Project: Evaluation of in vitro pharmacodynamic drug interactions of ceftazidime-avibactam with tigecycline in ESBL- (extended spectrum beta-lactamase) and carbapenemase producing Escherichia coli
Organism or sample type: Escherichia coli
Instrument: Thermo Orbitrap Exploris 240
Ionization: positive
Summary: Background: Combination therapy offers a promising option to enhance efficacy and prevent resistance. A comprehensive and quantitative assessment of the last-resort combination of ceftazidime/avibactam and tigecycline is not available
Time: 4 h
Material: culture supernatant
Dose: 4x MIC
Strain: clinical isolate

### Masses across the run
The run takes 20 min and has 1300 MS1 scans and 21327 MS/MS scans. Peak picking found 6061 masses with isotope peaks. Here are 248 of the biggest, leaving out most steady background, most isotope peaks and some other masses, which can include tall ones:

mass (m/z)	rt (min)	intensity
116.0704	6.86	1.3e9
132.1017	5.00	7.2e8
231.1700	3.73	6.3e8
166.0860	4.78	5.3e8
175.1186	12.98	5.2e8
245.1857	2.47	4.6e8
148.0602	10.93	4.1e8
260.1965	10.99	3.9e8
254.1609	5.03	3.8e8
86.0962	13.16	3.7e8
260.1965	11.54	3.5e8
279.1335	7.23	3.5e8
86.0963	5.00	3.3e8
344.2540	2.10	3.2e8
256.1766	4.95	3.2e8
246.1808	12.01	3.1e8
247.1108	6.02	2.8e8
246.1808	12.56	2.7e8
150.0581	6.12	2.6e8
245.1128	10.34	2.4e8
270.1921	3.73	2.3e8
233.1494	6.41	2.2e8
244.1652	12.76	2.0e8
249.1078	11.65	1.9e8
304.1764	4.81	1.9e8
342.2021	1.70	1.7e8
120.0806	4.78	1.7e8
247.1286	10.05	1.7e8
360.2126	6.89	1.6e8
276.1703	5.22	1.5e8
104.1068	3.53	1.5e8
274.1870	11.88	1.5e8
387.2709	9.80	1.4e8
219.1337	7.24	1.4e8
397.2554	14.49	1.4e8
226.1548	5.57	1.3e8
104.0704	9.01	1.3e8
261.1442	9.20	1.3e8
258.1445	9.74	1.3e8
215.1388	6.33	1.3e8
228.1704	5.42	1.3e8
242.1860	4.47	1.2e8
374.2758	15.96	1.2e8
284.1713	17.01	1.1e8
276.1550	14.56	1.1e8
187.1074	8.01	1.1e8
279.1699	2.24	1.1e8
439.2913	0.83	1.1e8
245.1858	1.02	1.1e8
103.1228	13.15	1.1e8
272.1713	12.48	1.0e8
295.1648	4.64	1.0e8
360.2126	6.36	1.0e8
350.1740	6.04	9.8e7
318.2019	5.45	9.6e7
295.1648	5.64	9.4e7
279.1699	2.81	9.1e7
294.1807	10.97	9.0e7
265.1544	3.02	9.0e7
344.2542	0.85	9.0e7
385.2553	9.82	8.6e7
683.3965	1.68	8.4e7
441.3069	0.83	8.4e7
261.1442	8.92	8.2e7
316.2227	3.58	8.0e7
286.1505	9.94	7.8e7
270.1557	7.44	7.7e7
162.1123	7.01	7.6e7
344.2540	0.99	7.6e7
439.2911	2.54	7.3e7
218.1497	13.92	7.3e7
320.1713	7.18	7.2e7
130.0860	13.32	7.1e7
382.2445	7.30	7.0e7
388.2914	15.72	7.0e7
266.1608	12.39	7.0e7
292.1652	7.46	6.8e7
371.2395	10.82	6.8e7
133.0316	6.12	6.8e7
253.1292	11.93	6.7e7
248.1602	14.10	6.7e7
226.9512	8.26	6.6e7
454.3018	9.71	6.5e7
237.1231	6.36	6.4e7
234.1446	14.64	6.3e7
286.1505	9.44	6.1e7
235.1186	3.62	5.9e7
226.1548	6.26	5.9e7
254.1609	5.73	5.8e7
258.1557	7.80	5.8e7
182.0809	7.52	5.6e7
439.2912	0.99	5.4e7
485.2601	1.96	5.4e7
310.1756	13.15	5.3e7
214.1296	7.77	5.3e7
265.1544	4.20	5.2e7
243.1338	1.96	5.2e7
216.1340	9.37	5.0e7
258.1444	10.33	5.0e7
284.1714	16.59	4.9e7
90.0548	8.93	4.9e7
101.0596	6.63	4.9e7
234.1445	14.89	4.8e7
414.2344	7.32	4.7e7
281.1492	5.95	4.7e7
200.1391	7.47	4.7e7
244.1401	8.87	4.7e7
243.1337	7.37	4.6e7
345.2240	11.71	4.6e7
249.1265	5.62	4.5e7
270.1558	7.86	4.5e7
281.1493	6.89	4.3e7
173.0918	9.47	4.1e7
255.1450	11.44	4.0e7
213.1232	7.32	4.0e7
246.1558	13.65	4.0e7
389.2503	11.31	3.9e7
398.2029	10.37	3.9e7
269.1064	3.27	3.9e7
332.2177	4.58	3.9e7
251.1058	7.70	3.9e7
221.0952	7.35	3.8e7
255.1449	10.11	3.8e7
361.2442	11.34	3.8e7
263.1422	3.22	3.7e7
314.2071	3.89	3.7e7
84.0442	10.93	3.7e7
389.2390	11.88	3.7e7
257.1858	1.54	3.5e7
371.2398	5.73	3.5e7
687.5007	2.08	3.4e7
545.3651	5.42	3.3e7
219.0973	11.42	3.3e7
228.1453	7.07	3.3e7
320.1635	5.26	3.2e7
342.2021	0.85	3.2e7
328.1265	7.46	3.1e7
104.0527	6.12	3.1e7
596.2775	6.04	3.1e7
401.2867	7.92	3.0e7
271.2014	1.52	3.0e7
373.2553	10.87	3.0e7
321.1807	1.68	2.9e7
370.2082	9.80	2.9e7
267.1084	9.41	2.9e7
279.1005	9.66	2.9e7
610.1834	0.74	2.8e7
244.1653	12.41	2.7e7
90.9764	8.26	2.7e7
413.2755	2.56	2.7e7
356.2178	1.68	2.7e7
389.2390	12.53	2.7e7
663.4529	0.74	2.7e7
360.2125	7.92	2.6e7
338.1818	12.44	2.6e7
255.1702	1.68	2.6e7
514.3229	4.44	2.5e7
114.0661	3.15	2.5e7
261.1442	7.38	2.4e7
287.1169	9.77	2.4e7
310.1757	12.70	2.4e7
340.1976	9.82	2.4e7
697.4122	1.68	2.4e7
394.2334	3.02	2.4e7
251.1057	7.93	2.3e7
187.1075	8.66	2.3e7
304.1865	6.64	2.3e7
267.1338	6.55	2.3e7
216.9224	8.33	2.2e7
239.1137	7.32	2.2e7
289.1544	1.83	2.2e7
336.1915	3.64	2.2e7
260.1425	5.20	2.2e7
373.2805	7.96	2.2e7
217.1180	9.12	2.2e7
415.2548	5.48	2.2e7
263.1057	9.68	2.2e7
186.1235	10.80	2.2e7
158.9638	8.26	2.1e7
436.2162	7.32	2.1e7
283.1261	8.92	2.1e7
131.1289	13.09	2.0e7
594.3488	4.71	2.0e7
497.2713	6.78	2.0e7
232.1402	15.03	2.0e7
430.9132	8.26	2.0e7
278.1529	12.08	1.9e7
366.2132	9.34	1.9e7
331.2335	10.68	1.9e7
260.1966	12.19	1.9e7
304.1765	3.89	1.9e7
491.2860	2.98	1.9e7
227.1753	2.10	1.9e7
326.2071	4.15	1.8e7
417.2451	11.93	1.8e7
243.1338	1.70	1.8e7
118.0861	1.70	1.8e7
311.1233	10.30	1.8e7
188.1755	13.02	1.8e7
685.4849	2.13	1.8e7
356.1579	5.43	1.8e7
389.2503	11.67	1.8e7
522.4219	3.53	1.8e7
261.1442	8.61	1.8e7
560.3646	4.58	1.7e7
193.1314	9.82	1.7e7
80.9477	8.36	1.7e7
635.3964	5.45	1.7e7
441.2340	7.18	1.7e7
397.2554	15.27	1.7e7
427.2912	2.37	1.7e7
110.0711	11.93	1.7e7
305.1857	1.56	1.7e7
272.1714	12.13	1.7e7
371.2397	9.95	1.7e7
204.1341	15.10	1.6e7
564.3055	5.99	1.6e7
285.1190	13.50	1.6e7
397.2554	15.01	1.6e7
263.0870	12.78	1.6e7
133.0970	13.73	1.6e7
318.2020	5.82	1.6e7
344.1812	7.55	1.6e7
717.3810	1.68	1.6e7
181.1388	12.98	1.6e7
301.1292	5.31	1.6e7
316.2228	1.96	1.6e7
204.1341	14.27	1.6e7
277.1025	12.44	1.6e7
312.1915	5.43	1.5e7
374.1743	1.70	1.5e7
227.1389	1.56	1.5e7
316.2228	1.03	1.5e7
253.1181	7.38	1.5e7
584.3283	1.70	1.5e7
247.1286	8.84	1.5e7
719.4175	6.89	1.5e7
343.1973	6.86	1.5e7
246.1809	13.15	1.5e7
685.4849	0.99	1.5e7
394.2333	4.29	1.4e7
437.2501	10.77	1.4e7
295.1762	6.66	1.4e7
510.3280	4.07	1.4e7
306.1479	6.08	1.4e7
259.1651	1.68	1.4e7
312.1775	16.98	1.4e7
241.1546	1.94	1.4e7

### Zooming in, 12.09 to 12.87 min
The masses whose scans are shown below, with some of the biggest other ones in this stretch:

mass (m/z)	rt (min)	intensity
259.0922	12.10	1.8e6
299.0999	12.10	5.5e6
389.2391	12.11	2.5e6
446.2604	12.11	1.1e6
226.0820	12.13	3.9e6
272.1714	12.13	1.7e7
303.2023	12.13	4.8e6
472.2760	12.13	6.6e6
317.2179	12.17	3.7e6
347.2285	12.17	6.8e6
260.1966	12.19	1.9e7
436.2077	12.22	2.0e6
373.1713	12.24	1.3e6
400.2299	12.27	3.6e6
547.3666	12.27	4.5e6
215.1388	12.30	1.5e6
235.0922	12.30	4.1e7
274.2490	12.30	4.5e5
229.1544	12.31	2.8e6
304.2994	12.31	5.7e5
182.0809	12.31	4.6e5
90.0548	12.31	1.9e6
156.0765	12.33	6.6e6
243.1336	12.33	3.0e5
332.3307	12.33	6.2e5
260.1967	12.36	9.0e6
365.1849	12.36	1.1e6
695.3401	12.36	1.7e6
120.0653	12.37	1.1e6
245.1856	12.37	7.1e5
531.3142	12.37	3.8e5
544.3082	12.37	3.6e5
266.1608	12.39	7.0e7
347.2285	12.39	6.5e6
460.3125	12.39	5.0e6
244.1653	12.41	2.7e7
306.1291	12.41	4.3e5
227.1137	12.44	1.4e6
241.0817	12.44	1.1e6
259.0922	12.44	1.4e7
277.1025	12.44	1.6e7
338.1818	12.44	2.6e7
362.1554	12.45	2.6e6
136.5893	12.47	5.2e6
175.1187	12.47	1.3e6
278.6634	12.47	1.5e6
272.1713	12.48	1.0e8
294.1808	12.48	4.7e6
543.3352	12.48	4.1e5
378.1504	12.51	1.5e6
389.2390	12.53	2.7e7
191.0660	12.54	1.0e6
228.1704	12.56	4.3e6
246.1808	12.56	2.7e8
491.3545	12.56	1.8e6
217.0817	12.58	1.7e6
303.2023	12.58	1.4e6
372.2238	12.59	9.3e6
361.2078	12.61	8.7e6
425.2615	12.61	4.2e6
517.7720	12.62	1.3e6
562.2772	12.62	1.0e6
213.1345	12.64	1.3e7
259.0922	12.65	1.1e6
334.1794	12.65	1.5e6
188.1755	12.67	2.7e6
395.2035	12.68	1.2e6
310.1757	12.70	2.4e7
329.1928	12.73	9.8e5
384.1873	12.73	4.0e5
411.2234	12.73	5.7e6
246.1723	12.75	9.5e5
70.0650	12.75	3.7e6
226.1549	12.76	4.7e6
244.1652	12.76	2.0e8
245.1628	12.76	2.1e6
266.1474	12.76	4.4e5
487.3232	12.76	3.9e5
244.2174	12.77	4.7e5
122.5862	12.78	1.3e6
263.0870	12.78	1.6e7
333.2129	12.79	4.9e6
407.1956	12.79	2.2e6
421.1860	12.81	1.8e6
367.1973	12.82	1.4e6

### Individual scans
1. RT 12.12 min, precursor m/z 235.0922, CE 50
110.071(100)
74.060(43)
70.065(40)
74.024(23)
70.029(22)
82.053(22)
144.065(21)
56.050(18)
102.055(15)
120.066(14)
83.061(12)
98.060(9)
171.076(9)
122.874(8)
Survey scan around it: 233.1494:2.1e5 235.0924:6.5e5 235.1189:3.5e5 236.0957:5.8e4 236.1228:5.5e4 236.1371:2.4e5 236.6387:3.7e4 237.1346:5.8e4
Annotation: Ion C8H15N2O6+, likely [M+H]+ of C8H14N2O6; structure open.
Chance of each structure for C8H14N2O6 [M+H]+: 0.35 beta-aspartyl-threonine, CC(O)C(NC(=O)CC(N)C(=O)O)C(=O)O; 0.06 aspartylthreonine, CC(O)C(NC(=O)C(N)CC(=O)O)C(=O)O; 0.59 something else
Peaks: 56.050: C3H6N+; 70.029: C3H4NO+; 70.065: C4H8N+; 74.024: C2H4NO2+; 74.060: C3H8NO+; 83.061: C4H7N2+; 98.060: C5H8NO+; 102.055: C4H8NO2+; 120.066: C4H10NO3+; 144.065: C6H10NO3+ (loss of C2H5NO3); 171.076: C7H11N2O3+ (loss of CH2O2 + H2O)

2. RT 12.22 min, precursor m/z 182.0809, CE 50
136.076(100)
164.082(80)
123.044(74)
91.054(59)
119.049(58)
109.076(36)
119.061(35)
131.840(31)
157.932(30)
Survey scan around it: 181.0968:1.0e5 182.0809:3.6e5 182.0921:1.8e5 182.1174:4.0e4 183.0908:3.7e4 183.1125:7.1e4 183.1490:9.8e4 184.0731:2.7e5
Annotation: Likely Tyrosine, NC(Cc1ccc(O)cc1)C(=O)O (C9H11NO3, [M+H]+). Likely class: Carboxylic acids and derivatives.
Chance of each structure for C9H11NO3 [M+H]+: 0.88 Tyrosine, NC(Cc1ccc(O)cc1)C(=O)O; 0.12 something else
Peaks: 91.054: C7H7+ benzyl/tropylium; 119.049: C8H7O+ (loss of CH5NO2); 123.044: C7H7O2+ (loss of C2H5NO); 136.076: C8H10NO+ tyrosine immonium

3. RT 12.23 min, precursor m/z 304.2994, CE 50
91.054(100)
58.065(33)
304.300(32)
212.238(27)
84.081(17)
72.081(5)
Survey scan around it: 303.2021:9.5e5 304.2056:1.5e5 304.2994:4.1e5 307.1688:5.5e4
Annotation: Benzododecinium, CCCCCCCCCCCC[N+](C)(C)Cc1ccccc1 or a close isomer (C21H38N, [M]+). Likely class: Benzene and substituted derivatives.
Peaks: 58.065: C3H8N+; 72.081: C4H10N+; 84.081: C5H10N+; 91.054: C7H7+; 304.300: C21H38N+ precursor

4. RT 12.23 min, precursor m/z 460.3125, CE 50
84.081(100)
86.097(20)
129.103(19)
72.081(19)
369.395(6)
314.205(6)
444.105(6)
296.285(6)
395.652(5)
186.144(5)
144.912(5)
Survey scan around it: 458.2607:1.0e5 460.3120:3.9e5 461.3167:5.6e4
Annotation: Ion C21H42N5O6+, likely [M+H]+ of C21H41N5O6; structure open.
Peaks: 72.081: C4H10N+; 84.081: C5H10N+; 86.097: C5H12N+; 129.103: C6H13N2O+

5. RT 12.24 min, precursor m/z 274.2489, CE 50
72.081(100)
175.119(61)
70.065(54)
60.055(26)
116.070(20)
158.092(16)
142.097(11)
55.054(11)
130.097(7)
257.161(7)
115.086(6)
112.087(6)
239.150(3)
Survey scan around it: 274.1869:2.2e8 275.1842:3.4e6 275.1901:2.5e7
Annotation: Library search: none. No formula scored well. Small ions: 130.097 C5H12N3O+, 116.070 C5H10NO2+, 115.086 C5H11N2O+, 72.081 C4H10N+, 70.065 C4H8N+, 55.054 C4H7+. Possible markers: 70.065 (proline immonium). The spectrum may be mixed.

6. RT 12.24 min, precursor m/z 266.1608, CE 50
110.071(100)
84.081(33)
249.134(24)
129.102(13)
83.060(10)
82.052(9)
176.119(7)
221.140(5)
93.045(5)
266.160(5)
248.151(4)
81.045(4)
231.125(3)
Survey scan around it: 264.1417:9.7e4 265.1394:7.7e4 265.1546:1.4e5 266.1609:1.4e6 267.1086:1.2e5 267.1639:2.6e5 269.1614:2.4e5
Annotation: The ion is C12H20N5O2+. Likely class: Carboxylic acids and derivatives.
Peaks: 81.045: C4H5N2+; 83.060: C4H7N2+; 84.081: C5H10N+; 93.045: C5H5N2+; 110.071: C5H8N3+; 129.102: C6H13N2O+; 176.119: C10H14N3+ (loss of C2H6N2O2); 248.151: C12H18N5O+ (loss of H2O); 249.134: C12H17N4O2+ (loss of NH3); 266.160: C12H20N5O2+ precursor

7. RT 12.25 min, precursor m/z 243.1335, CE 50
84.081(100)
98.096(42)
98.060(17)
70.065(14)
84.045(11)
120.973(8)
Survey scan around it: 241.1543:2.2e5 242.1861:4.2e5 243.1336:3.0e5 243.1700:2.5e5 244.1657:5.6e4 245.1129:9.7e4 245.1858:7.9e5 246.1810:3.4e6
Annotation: The ion is C11H19N2O4+.
Peaks: 70.065: C4H8N+; 84.045: C4H6NO+; 84.081: C5H10N+; 98.060: C5H8NO+; 98.096: C6H12N+

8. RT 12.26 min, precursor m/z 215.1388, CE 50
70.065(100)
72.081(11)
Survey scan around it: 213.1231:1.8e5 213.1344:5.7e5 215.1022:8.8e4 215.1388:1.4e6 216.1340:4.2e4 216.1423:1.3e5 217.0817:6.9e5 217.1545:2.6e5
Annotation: The ion is C10H19N2O3+. Likely class: Carboxylic acids and derivatives. Possibly formed in the source.
Peaks: 70.065: C4H8N+; 72.081: C4H10N+

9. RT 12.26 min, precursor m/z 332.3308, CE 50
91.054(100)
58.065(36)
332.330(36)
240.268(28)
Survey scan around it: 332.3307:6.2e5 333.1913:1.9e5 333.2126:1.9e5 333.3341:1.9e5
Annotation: Benzyl-dimethyl-tetradecylammonium, CCCCCCCCCCCCCC[N+](C)(C)Cc1ccccc1 or a close isomer (C23H42N, [M]+).
Peaks: 58.065: C3H8N+; 91.054: C7H7+; 240.268: C16H34N+ (loss of C7H8); 332.330: C23H42N+ precursor

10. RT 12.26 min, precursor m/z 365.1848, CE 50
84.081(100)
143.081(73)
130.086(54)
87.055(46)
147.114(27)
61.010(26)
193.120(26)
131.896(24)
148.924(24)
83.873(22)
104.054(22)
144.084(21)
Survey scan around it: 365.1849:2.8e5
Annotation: [M+H]+ of C14H28N4O5S; a weak lead is Ser-Met-Lys, CSCCC(NC(=O)C(N)CO)C(=O)NC(CCCCN)C(=O)O or something close to it. Likely class: Polypeptides.
Peaks: 61.010: C2H5S+; 84.081: C5H10N+; 87.055: C3H7N2O+; 104.054: C4H10NS+; 130.086: C6H12NO2+; 143.081: C6H11N2O2+; 193.120: C10H15N3O+•

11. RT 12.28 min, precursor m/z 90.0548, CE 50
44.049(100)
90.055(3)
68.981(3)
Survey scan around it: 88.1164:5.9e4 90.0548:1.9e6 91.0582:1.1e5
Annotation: Ion C3H8NO2+, likely [M+H]+ of C3H7NO2; structure open.
Chance of each structure for C3H7NO2 [M+H]+: 0.34 Alanine, CC(N)C(=O)O; 0.03 beta-Alanine, NCCC(=O)O; 0.03 Sarcosine, CNCC(=O)O; 0.60 something else
Peaks: 44.049: C2H6N+ (loss of CH2O2); 90.055: C3H8NO2+ precursor

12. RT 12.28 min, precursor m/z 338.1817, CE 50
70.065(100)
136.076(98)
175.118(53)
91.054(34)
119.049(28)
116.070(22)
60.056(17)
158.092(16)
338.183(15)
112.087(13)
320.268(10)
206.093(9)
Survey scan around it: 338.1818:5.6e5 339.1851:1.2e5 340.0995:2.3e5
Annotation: [M+H]+ of C15H23N5O4; probably Kyotorphin, N=C(N)NCCCC(NC(=O)C(N)Cc1ccc(O)cc1)C(=O)O or a near isomer. Likely class: Carboxylic acids and derivatives.
Peaks: 70.065: C4H8N+; 91.054: C7H7+; 112.087: C5H10N3+; 116.070: C5H10NO2+; 119.049: C8H7O+; 136.076: C8H10NO+; 158.092: C6H12N3O2+; 175.118: C6H15N4O2+; 338.183: C15H24N5O4+ precursor

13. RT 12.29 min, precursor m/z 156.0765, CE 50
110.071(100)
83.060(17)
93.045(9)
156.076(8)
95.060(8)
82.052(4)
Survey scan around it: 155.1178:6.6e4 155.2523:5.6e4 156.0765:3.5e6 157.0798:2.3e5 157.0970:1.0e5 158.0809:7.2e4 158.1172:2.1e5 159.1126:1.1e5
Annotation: Level 2: histidine | C6H9N3O2 | [M+H]+ | NC(Cc1cnc[nH]1)C(=O)O.
Peaks: 83.060: C4H7N2+ from *Cc1cnc[nH]1; 93.045: C5H5N2+ (loss of CH5NO2); 95.060: C5H7N2+ (loss of CH3NO2); 110.071: C5H8N3+ histidine immonium; 156.076: C6H10N3O2+ precursor

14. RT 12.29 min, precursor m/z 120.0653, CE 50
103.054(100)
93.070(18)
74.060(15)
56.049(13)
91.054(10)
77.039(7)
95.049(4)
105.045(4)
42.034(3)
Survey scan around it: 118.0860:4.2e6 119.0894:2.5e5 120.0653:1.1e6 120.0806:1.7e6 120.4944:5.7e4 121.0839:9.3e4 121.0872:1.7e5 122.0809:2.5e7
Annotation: The ion is C4H10NO3+. The spectrum may be mixed.

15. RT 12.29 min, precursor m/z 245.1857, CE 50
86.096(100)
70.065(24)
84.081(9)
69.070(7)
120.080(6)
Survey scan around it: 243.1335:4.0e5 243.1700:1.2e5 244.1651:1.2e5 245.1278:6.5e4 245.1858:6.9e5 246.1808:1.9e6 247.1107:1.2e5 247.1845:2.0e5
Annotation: [M+H]+ of C12H24N2O3; a weak lead is H-Leu-Ile-OH, CCC(C)C(NC(=O)C(N)CC(C)C)C(=O)O or something close to it. Likely class: Carboxylic acids and derivatives.
Peaks: 69.070: C5H9+; 70.065: C4H8N+; 84.081: C5H10N+; 86.096: C5H12N+; 120.080: C8H10N+

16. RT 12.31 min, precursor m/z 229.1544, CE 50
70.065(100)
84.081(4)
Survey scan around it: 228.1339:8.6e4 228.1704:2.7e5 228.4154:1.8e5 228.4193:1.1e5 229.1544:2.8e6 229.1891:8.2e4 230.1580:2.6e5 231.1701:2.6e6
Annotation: Ion C11H21N2O3+, likely [M+H]+ of C11H20N2O3; structure open.
Chance of each structure for C11H20N2O3 [M+H]+: 0.12 Pro-ile, CCC(C)C(NC(=O)C1CCCN1)C(=O)O; 0.88 something else
Peaks: 70.065: C4H8N+; 84.081: C5H10N+

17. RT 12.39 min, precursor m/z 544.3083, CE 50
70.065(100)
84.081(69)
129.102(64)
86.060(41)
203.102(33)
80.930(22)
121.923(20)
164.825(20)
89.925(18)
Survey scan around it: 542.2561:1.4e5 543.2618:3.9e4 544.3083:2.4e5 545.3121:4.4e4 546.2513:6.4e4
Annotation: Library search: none. No formula scored well. Small ions: 129.102 C6H13N2O+, 86.060 C4H8NO+, 84.081 C5H10N+, 70.065 C4H8N+. Possible markers: 84.081 (lysine or pipecolate immonium), 70.065 (proline immonium).

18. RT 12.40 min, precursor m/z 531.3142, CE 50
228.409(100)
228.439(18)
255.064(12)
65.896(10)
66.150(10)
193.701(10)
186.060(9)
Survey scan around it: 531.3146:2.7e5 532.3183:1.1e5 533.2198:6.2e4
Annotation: Ion formula probably C24H39N10O4+. This ion alone may not settle the call. Much of the strong signal is not assigned to this ion.

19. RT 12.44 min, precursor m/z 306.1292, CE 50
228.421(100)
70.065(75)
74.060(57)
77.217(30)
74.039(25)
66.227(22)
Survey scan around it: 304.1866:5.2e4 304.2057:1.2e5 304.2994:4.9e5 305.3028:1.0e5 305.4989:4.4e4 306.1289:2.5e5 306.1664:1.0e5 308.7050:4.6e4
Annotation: The ion is C11H20N3O7+. This scan alone may not settle the call. Much of the strong signal is not assigned to this ion.

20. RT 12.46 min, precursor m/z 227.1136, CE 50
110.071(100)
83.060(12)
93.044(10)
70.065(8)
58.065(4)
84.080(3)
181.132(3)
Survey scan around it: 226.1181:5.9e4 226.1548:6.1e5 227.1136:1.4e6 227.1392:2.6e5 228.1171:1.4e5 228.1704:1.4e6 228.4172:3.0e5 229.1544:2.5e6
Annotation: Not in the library, but it fragments like Histidinyl-Isoleucine (CCC(C)C(NC(=O)C(N)Cc1c[nH]cn1)C(=O)O) offset by -42.0470 = -C3H6. (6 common, 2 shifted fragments) Ion C9H15N4O3+, neutral C9H14N4O3. The link is tentative.
Peaks: 70.065: C4H8N+; 83.060: C4H7N2+; 84.080: C5H10N+; 93.044: C5H5N2+; 110.071: C5H8N3+

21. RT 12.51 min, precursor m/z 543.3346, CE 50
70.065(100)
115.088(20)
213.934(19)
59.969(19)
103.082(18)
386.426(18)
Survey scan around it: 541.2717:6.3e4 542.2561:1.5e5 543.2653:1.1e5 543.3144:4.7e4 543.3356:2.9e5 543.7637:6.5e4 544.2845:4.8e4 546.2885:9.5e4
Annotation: Ion formula probably C22H43N10O6+. This ion alone may not settle the call.
Peaks: 70.065: C4H8N+

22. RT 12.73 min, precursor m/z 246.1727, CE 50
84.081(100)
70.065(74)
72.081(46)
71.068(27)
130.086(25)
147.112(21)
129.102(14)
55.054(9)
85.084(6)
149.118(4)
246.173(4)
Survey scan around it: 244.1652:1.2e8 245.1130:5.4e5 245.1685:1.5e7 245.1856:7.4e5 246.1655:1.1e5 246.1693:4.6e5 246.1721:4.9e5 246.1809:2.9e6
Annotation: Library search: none. No formula scored well. Small ions: 84.081 C5H10N+, 72.081 C4H10N+, 70.065 C4H8N+, 55.054 C4H7+. Possible markers: 84.081 (lysine or pipecolate immonium), 70.065 (proline immonium). The spectrum may be mixed.

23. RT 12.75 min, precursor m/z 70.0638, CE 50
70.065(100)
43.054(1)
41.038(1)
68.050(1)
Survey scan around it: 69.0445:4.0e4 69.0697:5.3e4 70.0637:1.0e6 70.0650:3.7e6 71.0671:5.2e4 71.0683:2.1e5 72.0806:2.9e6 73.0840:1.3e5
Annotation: Ion formula probably C4H8N+.
Peaks: 41.038: C3H5+ (loss of CH3N); 43.054: C3H7+ (loss of HCN); 70.065: C4H8N+ precursor

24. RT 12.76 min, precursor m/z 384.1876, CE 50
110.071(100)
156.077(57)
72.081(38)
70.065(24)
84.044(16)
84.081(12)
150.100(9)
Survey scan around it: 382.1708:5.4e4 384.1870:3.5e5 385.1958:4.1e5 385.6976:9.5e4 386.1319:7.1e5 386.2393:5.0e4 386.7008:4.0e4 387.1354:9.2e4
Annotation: Ion C16H26N5O6+, likely [M+H]+ of C16H25N5O6; structure open.
Chance of each structure for C16H25N5O6 [M+H]+: 0.08 CC(C)C(N)C(=O)NC(CCC(=O)O)C(=O)NC(Cc1cnc[nH]1)C(=O)O; 0.03 CC(C)C(NC(=O)C(N)CCC(=O)O)C(=O)NC(Cc1cnc[nH]1)C(=O)O; 0.89 something else
Peaks: 70.065: C4H8N+; 72.081: C4H10N+; 84.044: C4H6NO+; 84.081: C5H10N+; 110.071: C5H8N3+; 156.077: C6H10N3O2+

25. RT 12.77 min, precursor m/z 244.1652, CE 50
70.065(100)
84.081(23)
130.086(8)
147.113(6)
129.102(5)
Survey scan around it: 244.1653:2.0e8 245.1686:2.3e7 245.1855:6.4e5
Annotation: [M+H]+ of C11H21N3O3; a weak lead is Lysylproline, NCCCCC(N)C(=O)N1CCCC1C(=O)O or something close to it. Likely class: Carboxylic acids and derivatives.
Chance of each structure for C11H21N3O3 [M+H]+: 0.17 Lysylproline, NCCCCC(N)C(=O)N1CCCC1C(=O)O; 0.14 prolyllysine, NCCCCC(NC(=O)C1CCCN1)C(=O)O; 0.69 something else
Peaks: 70.065: C4H8N+; 84.081: C5H10N+; 129.102: C6H13N2O+; 130.086: C6H12NO2+; 147.113: C6H15N2O2+ (loss of C5H7NO)

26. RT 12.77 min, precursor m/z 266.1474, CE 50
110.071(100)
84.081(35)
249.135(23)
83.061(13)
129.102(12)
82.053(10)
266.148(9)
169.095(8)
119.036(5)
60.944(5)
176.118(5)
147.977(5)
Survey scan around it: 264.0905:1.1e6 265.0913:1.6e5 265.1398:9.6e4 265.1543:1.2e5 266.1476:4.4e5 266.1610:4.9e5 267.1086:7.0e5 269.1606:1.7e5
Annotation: Elutes with scan 25, and together they fit one molecule, C11H21N3O3, as [M+H]+ there and [M+Na]+ here. So this ion is probably C11H21N3NaO3+.
Peaks: 83.061: C4H7N2+; 84.081: C5H10N+; 110.071: C5H8N3+; 129.102: C6H13N2O+; 169.095: C6H14N2NaO2+ (loss of C5H7NO); 176.118: C10H14N3+; 266.148: C11H21N3NaO3+ precursor

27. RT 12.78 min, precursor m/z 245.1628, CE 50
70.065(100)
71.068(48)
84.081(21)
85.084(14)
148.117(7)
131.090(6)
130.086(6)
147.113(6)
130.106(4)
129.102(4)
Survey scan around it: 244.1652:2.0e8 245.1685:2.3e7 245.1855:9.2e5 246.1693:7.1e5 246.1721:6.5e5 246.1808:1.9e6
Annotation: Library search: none. No formula scored well. Small ions: 130.086 C6H12NO2+, 84.081 C5H10N+, 70.065 C4H8N+. Possible markers: 84.081 (lysine or pipecolate immonium), 70.065 (proline immonium). The spectrum may be mixed.

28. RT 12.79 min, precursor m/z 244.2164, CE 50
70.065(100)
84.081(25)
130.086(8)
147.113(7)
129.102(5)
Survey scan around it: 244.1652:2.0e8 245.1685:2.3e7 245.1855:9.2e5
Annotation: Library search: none. No formula scored well. The spectrum may be mixed.

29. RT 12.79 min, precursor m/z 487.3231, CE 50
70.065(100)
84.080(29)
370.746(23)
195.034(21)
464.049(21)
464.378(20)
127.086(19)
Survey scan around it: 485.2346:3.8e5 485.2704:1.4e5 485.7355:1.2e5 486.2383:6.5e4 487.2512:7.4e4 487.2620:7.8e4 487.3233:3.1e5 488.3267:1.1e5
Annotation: Elutes with scan 25, and the two masses fit one molecule, C11H21N3O3, as [M+H]+ there and [2M+H]+ here. That would make the ion C22H43N6O6+.
Peaks: 70.065: C4H8N+; 84.080: C5H10N+; 127.086: C6H11N2O+

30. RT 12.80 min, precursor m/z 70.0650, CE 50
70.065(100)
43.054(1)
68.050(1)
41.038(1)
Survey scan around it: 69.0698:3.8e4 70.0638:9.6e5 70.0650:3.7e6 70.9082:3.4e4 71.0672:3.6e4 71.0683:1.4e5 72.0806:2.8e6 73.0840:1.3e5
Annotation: The ion is C4H8N+.
Peaks: 41.038: C3H5+ (loss of CH3N); 43.054: C3H7+ (loss of HCN); 70.065: C4H8N+ precursor

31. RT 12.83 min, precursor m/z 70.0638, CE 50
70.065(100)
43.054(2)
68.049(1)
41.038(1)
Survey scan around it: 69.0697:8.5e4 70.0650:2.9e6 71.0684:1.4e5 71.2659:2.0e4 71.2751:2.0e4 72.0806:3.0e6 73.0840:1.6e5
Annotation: Ion formula probably C4H8N+.
Peaks: 41.038: C3H5+ (loss of CH3N); 43.054: C3H7+ (loss of HCN); 70.065: C4H8N+ precursor

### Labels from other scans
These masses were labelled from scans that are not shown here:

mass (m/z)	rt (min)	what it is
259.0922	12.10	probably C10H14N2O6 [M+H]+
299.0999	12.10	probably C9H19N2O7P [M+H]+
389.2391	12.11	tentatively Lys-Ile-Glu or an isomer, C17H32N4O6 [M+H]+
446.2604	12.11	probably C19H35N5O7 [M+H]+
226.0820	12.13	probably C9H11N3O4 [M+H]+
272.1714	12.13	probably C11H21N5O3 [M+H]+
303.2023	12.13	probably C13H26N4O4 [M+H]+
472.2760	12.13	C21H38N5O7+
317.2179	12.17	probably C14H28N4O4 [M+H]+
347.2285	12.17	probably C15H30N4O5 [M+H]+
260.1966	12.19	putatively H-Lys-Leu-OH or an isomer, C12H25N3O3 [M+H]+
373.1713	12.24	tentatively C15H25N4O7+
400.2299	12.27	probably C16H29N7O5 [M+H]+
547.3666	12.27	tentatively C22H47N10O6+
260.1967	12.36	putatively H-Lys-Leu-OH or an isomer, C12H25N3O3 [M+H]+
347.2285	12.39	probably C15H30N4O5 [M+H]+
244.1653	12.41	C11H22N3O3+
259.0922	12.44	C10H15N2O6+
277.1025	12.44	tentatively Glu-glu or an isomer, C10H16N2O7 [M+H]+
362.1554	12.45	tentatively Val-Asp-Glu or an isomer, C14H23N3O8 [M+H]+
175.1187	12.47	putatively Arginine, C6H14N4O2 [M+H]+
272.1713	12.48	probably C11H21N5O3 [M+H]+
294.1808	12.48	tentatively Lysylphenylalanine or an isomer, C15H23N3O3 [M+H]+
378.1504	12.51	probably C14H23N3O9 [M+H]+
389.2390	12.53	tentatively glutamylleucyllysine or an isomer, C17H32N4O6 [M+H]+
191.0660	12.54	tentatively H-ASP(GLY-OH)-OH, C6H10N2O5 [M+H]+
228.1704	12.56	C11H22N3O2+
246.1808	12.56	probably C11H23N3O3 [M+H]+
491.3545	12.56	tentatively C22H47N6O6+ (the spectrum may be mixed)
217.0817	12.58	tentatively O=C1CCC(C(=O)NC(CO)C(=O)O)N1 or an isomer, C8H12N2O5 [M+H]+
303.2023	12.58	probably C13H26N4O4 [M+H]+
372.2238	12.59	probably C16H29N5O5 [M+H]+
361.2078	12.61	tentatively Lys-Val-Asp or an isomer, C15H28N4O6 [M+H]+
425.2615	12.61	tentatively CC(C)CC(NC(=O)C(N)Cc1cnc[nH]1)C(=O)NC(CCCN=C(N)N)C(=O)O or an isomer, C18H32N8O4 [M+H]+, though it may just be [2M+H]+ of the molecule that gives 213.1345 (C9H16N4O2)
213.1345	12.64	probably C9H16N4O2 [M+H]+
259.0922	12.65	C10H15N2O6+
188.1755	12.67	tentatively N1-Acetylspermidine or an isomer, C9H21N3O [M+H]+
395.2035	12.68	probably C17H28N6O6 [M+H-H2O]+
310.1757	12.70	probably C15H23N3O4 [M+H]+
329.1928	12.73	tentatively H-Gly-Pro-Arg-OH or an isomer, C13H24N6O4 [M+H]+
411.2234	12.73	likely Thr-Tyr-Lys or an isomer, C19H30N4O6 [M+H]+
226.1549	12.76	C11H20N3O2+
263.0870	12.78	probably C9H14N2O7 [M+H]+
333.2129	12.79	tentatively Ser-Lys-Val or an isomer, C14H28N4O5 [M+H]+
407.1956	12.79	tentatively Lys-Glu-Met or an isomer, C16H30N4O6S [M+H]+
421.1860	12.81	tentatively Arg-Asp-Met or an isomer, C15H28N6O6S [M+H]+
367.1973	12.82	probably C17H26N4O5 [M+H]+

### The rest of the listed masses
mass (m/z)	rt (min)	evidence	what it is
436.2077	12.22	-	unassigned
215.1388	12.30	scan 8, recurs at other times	C10H19N2O3+ (perhaps background, or a peak's tail)
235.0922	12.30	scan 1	probably C8H14N2O6 [M+H]+
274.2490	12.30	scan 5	unassigned
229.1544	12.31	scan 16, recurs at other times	probably C11H20N2O3 [M+H]+ (perhaps background, or a peak's tail)
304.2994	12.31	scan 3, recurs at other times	Benzododecinium or an isomer, C21H38N [M]+, usually a lab contaminant (perhaps background, or a peak's tail)
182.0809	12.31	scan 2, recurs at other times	likely Tyrosine, C9H11NO3 [M+H]+ (perhaps background, or a peak's tail)
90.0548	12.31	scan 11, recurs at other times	probably C3H7NO2 [M+H]+ (perhaps background, or a peak's tail)
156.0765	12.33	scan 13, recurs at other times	putatively histidine, C6H9N3O2 [M+H]+ (perhaps background, or a peak's tail)
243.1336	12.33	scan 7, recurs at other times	C11H19N2O4+ (perhaps background, or a peak's tail)
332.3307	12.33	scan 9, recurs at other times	Benzyl-dimethyl-tetradecylammonium or an isomer, C23H42N [M]+, usually a lab contaminant (perhaps background, or a peak's tail)
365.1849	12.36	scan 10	tentatively Ser-Met-Lys or an isomer, C14H28N4O5S [M+H]+
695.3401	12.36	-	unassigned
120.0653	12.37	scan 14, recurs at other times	probably C4H10NO3+ (the spectrum may be mixed) (perhaps background, or a peak's tail)
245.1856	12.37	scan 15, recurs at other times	tentatively H-Leu-Ile-OH or an isomer, C12H24N2O3 [M+H]+ (perhaps background, or a peak's tail)
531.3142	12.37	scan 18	tentatively C24H39N10O4+ (the spectrum may be mixed)
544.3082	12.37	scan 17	unassigned
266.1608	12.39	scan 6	C12H20N5O2+
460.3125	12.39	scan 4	probably C21H41N5O6 [M+H]+
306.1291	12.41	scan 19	probably C11H20N3O7+ (the spectrum may be mixed)
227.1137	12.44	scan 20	C9H15N4O3+
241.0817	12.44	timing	probably [M+H-2H2O]+ of the molecule that gives 277.1025 (tentatively Glu-glu or an isomer)
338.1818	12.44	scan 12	likely Kyotorphin or an isomer, C15H23N5O4 [M+H]+
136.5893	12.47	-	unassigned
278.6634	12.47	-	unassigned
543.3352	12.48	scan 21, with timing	probably [2M+H]+ of the molecule that gives 272.1713 (C11H21N5O3)
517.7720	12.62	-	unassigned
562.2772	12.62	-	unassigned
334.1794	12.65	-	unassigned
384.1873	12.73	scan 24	probably C16H25N5O6 [M+H]+
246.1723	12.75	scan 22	unassigned
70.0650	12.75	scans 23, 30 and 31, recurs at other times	tentatively C4H8N+ (perhaps background, or a peak's tail)
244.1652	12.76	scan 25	tentatively Lysylproline or an isomer, C11H21N3O3 [M+H]+
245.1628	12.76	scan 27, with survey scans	probably an isotope peak of 244.1652
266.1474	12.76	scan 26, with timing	probably [M+Na]+ of the molecule that gives 244.1652 (tentatively Lysylproline or an isomer)
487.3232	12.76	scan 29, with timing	probably [2M+H]+ of the molecule that gives 244.1652 (tentatively Lysylproline or an isomer)
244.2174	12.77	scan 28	unassigned
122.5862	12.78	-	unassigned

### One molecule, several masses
- At 12.44 min, 2 masses probably come from one molecule, tentatively Glu-glu or an isomer (C10H16N2O7): 277.1025 [M+H]+ and 241.0817 [M+H-2H2O]+.
- At 12.48 min, 2 masses probably come from one molecule, C11H21N5O3: 272.1713 [M+H]+ and 543.3352 [2M+H]+.
- At 12.76 min, 3 masses probably come from one molecule, tentatively Lysylproline or an isomer (C11H21N3O3): 244.1652 [M+H]+, 266.1474 [M+Na]+ and 487.3232 [2M+H]+.